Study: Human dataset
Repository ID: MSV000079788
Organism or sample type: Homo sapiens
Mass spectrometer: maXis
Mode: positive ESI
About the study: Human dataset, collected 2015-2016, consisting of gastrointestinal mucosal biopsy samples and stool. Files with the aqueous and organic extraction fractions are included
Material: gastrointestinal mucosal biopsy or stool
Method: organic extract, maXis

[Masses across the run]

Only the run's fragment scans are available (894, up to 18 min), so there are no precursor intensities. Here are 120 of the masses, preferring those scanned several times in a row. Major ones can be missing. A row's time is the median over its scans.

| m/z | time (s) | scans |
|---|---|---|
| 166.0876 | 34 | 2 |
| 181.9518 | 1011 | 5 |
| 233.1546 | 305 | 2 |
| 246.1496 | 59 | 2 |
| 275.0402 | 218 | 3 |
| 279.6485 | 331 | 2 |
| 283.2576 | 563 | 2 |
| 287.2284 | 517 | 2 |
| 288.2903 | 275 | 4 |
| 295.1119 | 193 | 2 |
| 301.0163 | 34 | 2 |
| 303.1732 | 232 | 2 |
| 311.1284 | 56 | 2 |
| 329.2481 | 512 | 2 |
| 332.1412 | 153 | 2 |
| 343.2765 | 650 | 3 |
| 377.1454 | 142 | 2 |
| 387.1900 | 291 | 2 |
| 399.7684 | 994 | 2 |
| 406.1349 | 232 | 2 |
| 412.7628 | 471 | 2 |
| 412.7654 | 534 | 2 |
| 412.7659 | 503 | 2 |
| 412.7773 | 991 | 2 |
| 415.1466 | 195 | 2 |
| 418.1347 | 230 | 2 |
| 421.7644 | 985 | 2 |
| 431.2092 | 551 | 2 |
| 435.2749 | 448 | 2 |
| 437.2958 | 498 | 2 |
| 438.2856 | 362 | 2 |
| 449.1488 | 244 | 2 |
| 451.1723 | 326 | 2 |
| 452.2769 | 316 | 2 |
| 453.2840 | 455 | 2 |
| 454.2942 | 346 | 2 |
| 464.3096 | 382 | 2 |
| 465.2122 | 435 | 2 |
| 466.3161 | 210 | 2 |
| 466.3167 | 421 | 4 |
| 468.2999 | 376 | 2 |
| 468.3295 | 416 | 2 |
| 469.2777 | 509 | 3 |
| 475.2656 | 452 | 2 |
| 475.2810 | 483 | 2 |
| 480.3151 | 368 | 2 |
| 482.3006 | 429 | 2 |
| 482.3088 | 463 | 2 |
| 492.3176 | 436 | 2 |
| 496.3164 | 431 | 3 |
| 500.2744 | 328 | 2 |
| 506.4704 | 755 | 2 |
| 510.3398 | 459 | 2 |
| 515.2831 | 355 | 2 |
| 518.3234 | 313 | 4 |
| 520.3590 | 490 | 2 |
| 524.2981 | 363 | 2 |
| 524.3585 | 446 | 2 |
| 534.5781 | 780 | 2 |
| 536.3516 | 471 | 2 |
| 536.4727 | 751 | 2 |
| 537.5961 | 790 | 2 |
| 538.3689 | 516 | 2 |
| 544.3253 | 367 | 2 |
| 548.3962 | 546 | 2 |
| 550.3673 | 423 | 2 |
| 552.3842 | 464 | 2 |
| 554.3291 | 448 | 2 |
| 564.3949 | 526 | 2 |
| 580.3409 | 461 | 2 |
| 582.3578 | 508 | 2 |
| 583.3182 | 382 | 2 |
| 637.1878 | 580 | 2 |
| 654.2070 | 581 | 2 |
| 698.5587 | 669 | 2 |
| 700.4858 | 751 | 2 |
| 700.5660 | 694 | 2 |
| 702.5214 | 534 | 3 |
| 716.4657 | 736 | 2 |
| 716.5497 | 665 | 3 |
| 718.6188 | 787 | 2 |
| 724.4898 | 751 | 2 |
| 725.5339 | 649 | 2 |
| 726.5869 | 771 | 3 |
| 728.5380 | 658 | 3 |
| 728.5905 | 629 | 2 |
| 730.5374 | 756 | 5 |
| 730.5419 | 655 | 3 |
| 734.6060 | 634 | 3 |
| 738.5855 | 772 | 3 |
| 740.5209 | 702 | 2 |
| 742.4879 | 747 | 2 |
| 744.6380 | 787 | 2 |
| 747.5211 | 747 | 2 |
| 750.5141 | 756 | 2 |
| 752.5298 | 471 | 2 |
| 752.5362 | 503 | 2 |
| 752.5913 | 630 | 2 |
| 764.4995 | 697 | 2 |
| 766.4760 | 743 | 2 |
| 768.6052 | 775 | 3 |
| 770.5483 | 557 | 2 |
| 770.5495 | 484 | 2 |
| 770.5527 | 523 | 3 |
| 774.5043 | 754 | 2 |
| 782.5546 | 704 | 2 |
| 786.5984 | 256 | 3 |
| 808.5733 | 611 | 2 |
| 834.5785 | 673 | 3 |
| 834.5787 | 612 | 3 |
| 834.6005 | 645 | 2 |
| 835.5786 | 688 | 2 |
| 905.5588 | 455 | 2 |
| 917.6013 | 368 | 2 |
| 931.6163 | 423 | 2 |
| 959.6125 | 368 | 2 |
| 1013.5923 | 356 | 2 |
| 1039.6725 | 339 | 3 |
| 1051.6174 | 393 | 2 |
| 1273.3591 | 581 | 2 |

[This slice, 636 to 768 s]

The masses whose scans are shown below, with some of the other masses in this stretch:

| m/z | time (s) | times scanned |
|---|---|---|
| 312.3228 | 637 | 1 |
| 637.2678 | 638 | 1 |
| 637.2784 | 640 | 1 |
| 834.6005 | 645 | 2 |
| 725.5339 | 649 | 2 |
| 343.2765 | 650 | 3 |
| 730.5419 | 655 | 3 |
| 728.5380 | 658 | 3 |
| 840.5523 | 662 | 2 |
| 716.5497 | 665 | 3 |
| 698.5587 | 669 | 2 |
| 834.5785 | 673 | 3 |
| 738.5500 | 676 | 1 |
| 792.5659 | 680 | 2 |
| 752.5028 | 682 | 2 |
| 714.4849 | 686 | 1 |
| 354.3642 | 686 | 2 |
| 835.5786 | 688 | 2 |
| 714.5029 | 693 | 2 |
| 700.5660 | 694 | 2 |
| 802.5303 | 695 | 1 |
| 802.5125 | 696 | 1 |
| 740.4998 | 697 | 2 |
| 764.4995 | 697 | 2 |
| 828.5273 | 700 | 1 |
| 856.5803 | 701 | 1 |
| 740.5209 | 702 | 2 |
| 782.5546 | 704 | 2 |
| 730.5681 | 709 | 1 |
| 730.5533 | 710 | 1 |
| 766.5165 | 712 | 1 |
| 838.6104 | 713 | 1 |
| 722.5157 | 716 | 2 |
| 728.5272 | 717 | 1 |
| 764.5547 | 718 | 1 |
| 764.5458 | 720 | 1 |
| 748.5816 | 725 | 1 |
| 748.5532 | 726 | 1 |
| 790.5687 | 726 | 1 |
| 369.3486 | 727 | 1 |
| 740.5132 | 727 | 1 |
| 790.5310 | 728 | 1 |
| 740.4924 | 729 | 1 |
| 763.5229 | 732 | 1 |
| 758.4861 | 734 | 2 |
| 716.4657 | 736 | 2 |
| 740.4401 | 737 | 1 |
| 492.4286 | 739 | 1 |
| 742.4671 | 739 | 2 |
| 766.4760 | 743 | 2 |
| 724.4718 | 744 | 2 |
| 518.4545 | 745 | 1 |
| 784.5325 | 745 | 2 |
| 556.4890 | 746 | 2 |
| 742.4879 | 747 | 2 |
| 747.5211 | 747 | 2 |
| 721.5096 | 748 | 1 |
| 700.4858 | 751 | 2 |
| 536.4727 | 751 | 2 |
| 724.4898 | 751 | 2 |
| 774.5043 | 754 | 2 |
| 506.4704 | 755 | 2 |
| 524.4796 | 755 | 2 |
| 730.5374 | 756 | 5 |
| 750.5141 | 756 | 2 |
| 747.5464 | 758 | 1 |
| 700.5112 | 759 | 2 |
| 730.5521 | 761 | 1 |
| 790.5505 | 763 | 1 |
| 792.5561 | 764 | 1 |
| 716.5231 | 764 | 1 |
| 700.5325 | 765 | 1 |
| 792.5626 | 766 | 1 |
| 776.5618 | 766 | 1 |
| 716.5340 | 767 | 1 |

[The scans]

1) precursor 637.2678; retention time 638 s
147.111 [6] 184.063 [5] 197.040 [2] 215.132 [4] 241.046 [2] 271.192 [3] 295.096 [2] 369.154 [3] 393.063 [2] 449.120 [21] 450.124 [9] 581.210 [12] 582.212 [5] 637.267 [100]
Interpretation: Mass differences fit C4H8 to 581.210. Formula: undetermined. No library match.

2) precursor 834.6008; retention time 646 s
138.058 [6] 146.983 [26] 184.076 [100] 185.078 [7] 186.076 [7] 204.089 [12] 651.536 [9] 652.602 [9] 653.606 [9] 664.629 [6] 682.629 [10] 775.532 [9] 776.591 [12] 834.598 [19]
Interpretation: Likely formula C48H84NO8P ([M+H]+, ion C48H85NO8P+).
Peak assignments: m/z 834.598 C48H85NO8P+ (precursor) | m/z 776.591 C46H83NO6P+ | m/z 775.532 C45H76O8P+ | m/z 664.629 C42H82NO4+ | m/z 204.089 C8H14NO5+ | m/z 186.076 C8H12NO4+

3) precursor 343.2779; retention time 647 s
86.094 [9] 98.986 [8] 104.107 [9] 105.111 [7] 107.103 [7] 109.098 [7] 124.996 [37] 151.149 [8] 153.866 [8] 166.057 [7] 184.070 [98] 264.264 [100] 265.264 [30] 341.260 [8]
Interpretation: Small ions: 151.149 C11H19+, 104.107 C5H14NO+. Formula: undetermined. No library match.

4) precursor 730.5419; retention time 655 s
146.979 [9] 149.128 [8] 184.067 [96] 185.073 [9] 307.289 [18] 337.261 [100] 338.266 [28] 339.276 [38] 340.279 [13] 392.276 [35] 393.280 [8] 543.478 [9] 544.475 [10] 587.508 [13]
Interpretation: Ion formula probably C40H77NO8P+. This scan alone may not settle the call.
Peak assignments: m/z 587.508 C38H67O4+ | m/z 544.475 C35H62NO3+ | m/z 543.478 C36H63O3+

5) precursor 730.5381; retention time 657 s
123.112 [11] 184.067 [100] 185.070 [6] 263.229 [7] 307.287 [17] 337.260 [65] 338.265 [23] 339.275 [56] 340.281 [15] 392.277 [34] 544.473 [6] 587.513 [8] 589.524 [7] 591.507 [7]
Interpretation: Ion formula probably C40H77NO8P+.
Peak assignments: m/z 589.524 C38H69O4+ | m/z 544.473 C35H62NO3+

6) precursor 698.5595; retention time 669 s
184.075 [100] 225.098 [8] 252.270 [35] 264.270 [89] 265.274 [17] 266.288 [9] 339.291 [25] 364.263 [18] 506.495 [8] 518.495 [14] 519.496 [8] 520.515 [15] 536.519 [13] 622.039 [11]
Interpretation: The fragments point to hexosylceramide: HexCer 18:1;O2/16:1, C40H75NO8, [M+H]+.
Peak assignments: m/z 536.519 C38H66N+ | m/z 520.515 C34H66NO2+ | m/z 519.496 C38H63+ | m/z 518.495 C34H64NO2+ | m/z 506.495 C33H64NO2+ | m/z 364.263 C25H34NO+ | m/z 339.291 C21H39O3+ | m/z 266.288 C18H36N+ | m/z 264.270 C18H34N+ | m/z 252.270 C17H34N+ | m/z 225.098 C8H17O7+

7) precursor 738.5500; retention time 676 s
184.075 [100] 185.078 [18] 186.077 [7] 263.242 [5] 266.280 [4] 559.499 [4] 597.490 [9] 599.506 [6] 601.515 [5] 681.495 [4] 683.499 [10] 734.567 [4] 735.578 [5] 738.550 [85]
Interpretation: Tentatively the lipid PC O-34:5 (C42H76NO7P, [M+H]+). This scan alone may not settle the call.
Peak assignments: m/z 738.550 C42H77NO7P+ (precursor) | m/z 683.499 C39H72O7P+ | m/z 599.506 C39H67O4+

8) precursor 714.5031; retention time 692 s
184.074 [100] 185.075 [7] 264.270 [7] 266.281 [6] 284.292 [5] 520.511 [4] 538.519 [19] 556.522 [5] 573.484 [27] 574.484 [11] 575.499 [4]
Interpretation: Ion formula probably C39H73NO8P+.
Peak assignments: m/z 574.484 C36H64NO4+ | m/z 538.519 C34H68NO3+ | m/z 520.511 C34H66NO2+ | m/z 264.270 C18H34N+ | m/z 184.074 C5H15NO4P+

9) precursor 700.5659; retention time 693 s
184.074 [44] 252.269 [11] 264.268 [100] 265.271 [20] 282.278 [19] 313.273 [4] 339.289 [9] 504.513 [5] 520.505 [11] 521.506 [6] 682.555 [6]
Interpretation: Mass differences fit C6H12O6 to 520.505. Formula: undetermined. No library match. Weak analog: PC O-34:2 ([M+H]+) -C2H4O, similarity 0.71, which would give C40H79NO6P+.

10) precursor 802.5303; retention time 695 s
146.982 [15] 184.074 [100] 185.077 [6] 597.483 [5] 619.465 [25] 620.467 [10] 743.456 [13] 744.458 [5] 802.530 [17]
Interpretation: The ion is C44H78NNaO8P+. Likely class: Glycerophospholipids.
Peak assignments: m/z 802.530 C44H78NNaO8P+ (precursor) | m/z 146.982 C2H5NaO4P+

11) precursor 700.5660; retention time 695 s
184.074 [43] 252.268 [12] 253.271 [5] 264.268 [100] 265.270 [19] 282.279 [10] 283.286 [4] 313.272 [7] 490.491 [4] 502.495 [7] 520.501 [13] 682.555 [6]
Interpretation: Tentative: HexCer 18:1;O2/16:0 (C40H77NO8, [M+H]+).
Peak assignments: m/z 282.279 C18H36NO+ | m/z 264.268 C18H34N+ | m/z 252.268 C17H34N+

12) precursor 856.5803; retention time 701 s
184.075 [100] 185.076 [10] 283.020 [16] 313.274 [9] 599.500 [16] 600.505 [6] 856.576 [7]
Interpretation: Likely formula C50H82NO8P ([M+H]+, ion C50H83NO8P+). Likely class: Glycerophospholipids.
Peak assignments: m/z 313.274 C19H37O3+

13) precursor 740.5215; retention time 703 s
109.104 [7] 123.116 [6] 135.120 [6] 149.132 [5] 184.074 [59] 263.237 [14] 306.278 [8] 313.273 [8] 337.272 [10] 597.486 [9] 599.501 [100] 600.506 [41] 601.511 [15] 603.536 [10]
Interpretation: The ion is C41H75NO8P+. Likely class: Glycerophospholipids.
Peak assignments: m/z 603.536 C39H71O4+ | m/z 313.273 C19H37O3+ | m/z 306.278 C20H36NO+ | m/z 263.237 C18H31O+ | m/z 184.074 C5H15NO4P+ | m/z 149.132 C11H17+ | m/z 123.116 C9H15+

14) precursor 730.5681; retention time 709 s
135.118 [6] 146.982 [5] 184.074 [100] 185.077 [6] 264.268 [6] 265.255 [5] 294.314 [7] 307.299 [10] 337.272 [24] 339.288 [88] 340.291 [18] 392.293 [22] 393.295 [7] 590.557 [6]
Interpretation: The ion is C41H81NO7P+. Likely class: Glycerophospholipids.
Peak assignments: m/z 339.288 C21H39O3+ | m/z 337.272 C21H37O3+ | m/z 307.299 C21H39O+ | m/z 294.314 C20H40N+ | m/z 265.255 C18H33O+ | m/z 264.268 C18H34N+ | m/z 184.074 C5H15NO4P+ | m/z 135.118 C10H15+

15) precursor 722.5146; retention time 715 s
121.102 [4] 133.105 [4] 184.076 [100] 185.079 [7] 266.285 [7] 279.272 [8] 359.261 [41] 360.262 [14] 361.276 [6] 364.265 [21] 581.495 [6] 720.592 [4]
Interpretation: The ion is C41H73NO7P+.
Peak assignments: m/z 581.495 C39H65O3+ | m/z 361.276 C23H37O3+ | m/z 359.261 C23H35O3+ | m/z 266.285 C18H36N+ | m/z 184.076 C12H10NO+ | m/z 121.102 C9H13+

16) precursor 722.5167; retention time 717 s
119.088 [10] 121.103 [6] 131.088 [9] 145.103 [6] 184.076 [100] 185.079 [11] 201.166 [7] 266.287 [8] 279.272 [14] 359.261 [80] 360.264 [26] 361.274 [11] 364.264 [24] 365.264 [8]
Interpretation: The ion is C41H73NO7P+.
Peak assignments: m/z 361.274 C23H37O3+ | m/z 359.261 C23H35O3+ | m/z 266.287 C18H36N+ | m/z 201.166 C15H21+ | m/z 145.103 C11H13+ | m/z 121.103 C9H13+

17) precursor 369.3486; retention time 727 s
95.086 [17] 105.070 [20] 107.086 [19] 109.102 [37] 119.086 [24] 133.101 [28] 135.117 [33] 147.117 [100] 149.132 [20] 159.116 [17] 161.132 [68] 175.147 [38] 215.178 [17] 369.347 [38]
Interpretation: Likely formula C27H48O2 ([M+H-2H2O]+, ion C27H45+). Likely class: Steroids and steroid derivatives.
Peak assignments: m/z 215.178 C16H23+ | m/z 149.132 C11H17+ | m/z 147.117 C11H15+ | m/z 135.117 C10H15+ | m/z 133.101 C10H13+ | m/z 119.086 C9H11+ | m/z 109.102 C8H13+ | m/z 107.086 C8H11+ | m/z 105.070 C8H9+ | m/z 95.086 C7H11+
Ranked candidates for C27H48O2 [M+H-2H2O]+: 0.13 5-beta-cholestan-3-beta,6-beta-diol, CC(C)CCCC(C)C1CCC2C3CC(O)C4CC(O)CCC4(C)C3CCC12C | 0.06 CC(C)CCCC(C)C1CCC2C3CCC4CC(O)CC(O)C4(C)C3CCC12C | 0.05 5beta-cholestane-3alpha,7alpha-diol, CC(C)CCCC(C)C1CCC2C3C(O)CC4CC(O)CCC4(C)C3CCC12C | 0.05 5alpha-Hydroxycholesterol, CC(C)CCCC(C)C1CCC2C3CCC4(O)CC(O)CCC4(C)C3CCC12C | 0.71 other

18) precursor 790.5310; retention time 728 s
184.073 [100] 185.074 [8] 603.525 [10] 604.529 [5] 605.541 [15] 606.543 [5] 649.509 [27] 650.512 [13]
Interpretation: Ion formula probably C41H77NO11P+.
Peak assignments: m/z 649.509 C39H69O7+ | m/z 184.073 C5H15NO4P+

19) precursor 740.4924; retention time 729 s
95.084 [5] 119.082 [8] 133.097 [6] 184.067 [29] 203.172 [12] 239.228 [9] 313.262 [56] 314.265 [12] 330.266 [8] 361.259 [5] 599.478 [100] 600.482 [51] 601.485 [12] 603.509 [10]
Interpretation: Mass differences fit C2H8NO4P to 599.478. Small ions: 133.097 C5H13N2O2+. Formula: undetermined. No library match.

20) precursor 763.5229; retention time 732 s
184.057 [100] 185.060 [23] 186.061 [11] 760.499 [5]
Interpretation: Ion formula probably C42H77NaO8P+. Another ion of the same compound would help confirm this.

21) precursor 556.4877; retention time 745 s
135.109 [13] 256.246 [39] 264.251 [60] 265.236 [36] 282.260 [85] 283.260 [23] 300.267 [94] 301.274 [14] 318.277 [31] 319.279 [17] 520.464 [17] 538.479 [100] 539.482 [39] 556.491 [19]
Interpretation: Mass differences fit H2O to 538.479. Formula: undetermined. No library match.

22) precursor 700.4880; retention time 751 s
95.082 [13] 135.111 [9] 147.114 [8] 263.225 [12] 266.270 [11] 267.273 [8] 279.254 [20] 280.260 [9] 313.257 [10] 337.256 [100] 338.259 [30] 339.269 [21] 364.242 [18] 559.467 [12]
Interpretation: Mass differences fit C2H8NO4P to 559.467. Formula: undetermined. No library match.

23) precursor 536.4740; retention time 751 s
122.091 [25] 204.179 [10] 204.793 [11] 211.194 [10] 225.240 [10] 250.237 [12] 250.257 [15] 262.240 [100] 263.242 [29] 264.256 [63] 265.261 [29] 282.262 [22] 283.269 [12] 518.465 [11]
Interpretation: Mass differences fit H2O to 518.465. Formula: undetermined. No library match.

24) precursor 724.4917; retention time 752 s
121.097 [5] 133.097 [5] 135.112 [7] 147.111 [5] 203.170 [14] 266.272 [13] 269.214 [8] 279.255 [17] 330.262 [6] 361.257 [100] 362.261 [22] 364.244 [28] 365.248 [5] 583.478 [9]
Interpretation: Small ions: 135.112 C5H15N2O2+, 133.097 C5H13N2O2+, 121.097 C4H13N2O2+. Formula: undetermined. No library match.

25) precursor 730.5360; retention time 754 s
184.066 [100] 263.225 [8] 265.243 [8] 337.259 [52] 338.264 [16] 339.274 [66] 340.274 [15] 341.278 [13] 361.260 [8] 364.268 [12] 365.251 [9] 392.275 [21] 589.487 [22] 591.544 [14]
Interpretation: Ion formula probably C40H77NO8P+. This scan alone may not settle the call.

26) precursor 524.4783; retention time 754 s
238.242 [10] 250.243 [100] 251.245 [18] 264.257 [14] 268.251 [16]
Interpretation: Tentative formulas, best first: C31H62N3O3+, score 0.10. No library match.

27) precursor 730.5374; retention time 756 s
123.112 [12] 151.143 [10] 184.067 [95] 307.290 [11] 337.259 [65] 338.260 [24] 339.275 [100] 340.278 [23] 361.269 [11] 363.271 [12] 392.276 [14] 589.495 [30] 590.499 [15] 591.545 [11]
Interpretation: Ion formula probably C40H77NO8P+.
Peak assignments: m/z 589.495 C34H70O5P+ | m/z 363.271 C26H35O+

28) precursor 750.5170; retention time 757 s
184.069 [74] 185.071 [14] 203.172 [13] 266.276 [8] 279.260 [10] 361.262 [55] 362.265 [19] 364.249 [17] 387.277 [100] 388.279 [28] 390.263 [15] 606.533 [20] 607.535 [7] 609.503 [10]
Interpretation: Mass differences fit C2H8NO4P to 609.503. Formula: undetermined. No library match.

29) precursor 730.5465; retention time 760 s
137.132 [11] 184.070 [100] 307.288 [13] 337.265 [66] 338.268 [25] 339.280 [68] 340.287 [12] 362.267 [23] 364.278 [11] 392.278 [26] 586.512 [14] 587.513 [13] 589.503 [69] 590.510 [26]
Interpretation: Ion formula probably C40H77NO8P+. This scan alone may not settle the call.
Peak assignments: m/z 340.287 C20H38NO3+ | m/z 137.132 C10H17+

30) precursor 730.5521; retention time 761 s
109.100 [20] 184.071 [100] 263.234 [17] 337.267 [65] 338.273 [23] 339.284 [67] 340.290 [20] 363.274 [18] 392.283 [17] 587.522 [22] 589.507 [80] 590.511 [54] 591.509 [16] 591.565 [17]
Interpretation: Formula: undetermined. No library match.

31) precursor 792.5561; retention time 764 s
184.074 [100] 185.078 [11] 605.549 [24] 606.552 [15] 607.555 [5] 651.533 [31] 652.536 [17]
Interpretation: The ion is C45H79NO8P+. Likely class: Glycerophospholipids.
Peak assignments: m/z 184.074 C5H15NO4P+

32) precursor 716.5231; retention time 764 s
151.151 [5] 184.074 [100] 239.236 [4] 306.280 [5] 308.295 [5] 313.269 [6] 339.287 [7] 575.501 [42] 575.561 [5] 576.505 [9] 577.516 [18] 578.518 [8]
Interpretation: The ion is C39H75NO8P+. Likely class: Glycerophospholipids.
Peak assignments: m/z 308.295 C20H38NO+ | m/z 306.280 C20H36NO+ | m/z 239.236 C16H31O+ | m/z 184.074 C5H15NO4P+

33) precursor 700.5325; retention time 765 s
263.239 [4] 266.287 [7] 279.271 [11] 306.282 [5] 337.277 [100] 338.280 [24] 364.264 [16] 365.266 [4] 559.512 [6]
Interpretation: Likely formula C39H74NO7P ([M+H]+, ion C39H75NO7P+).
Peak assignments: m/z 559.512 C37H67O3+ | m/z 337.277 C21H37O3+ | m/z 306.282 C20H36NO+ | m/z 279.271 C19H35O+ | m/z 266.287 C18H36N+ | m/z 263.239 C18H31O+

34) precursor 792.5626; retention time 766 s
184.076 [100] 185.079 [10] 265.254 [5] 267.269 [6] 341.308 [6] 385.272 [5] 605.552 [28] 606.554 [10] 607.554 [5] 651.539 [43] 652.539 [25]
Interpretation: The ion is C45H79NO8P+. Likely class: Glycerophospholipids.
Peak assignments: m/z 651.539 C43H71O4+ | m/z 605.552 C39H73O4+ | m/z 341.308 C21H41O3+ | m/z 267.269 C18H35O+ | m/z 265.254 C18H33O+ | m/z 184.076 C12H10NO+

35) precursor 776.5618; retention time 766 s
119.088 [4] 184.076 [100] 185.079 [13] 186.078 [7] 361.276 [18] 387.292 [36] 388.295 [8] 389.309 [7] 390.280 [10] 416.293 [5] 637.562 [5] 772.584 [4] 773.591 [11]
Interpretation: The ion is C45H79NO7P+. Likely class: Glycerophospholipids.
Peak assignments: m/z 637.562 C43H73O3+ | m/z 387.292 C25H39O3+ | m/z 361.276 C23H37O3+

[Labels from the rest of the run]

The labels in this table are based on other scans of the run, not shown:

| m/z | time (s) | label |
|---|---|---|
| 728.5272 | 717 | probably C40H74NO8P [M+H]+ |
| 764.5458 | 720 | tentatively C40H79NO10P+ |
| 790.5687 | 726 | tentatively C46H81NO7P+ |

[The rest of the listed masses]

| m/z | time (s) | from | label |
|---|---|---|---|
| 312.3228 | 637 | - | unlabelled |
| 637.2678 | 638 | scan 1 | unlabelled |
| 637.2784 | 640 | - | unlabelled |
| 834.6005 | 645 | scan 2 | probably C48H84NO8P [M+H]+ |
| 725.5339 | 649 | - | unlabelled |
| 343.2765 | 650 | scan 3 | unlabelled |
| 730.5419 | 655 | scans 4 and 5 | tentatively C40H77NO8P+ |
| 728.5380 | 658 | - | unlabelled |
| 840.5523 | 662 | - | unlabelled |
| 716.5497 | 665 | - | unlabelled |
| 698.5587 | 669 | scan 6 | HexCer 18:1;O2/16:1, C40H75NO8 [M+H]+ |
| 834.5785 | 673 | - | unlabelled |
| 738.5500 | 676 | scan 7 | tentatively PC O-34:5, C42H76NO7P [M+H]+ |
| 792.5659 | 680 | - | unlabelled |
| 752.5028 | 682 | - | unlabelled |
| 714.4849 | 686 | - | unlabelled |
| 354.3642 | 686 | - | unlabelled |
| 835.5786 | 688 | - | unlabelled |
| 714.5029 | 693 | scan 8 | tentatively C39H73NO8P+ |
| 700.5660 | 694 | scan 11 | tentatively HexCer 18:1;O2/16:0 or an isomer, C40H77NO8 [M+H]+ |
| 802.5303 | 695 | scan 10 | C44H78NNaO8P+ |
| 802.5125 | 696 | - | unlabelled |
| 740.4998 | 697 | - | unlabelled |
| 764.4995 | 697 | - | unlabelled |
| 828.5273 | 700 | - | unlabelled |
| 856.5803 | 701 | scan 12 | probably C50H82NO8P [M+H]+ |
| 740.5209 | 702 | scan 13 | C41H75NO8P+ |
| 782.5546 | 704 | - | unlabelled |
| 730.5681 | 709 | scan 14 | C41H81NO7P+ |
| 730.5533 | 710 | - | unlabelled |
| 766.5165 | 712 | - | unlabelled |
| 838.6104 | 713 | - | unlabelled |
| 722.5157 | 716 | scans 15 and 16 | C41H73NO7P+ |
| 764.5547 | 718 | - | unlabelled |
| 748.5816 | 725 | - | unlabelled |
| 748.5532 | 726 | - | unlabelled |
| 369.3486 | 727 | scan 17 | probably C27H48O2 [M+H-2H2O]+ |
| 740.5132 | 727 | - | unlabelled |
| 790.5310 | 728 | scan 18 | tentatively C41H77NO11P+ |
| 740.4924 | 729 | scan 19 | unlabelled |
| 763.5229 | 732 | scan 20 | tentatively C42H77NaO8P+ |
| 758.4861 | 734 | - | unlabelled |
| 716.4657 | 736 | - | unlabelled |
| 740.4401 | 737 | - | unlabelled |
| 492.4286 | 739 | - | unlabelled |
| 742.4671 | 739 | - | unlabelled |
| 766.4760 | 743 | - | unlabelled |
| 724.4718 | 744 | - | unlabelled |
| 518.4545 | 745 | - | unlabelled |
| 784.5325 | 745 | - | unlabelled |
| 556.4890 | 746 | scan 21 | unlabelled |
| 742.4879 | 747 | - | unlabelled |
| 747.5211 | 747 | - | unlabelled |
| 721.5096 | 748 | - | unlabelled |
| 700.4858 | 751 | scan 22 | unlabelled |
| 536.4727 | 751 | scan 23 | unlabelled |
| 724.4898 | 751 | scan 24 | unlabelled |
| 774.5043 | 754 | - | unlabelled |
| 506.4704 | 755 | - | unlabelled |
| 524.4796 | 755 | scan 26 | unlabelled |
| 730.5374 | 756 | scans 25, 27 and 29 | tentatively C40H77NO8P+ |
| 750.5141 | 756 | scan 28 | unlabelled |
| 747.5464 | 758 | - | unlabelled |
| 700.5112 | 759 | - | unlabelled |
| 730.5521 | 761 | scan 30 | unlabelled |
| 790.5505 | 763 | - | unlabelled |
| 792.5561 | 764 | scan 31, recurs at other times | C45H79NO8P+ (perhaps background, or a peak's tail) |
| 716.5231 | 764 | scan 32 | C39H75NO8P+ |
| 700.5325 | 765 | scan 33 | probably C39H74NO7P [M+H]+ |
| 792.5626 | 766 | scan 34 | C45H79NO8P+ |
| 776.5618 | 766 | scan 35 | C45H79NO7P+ |
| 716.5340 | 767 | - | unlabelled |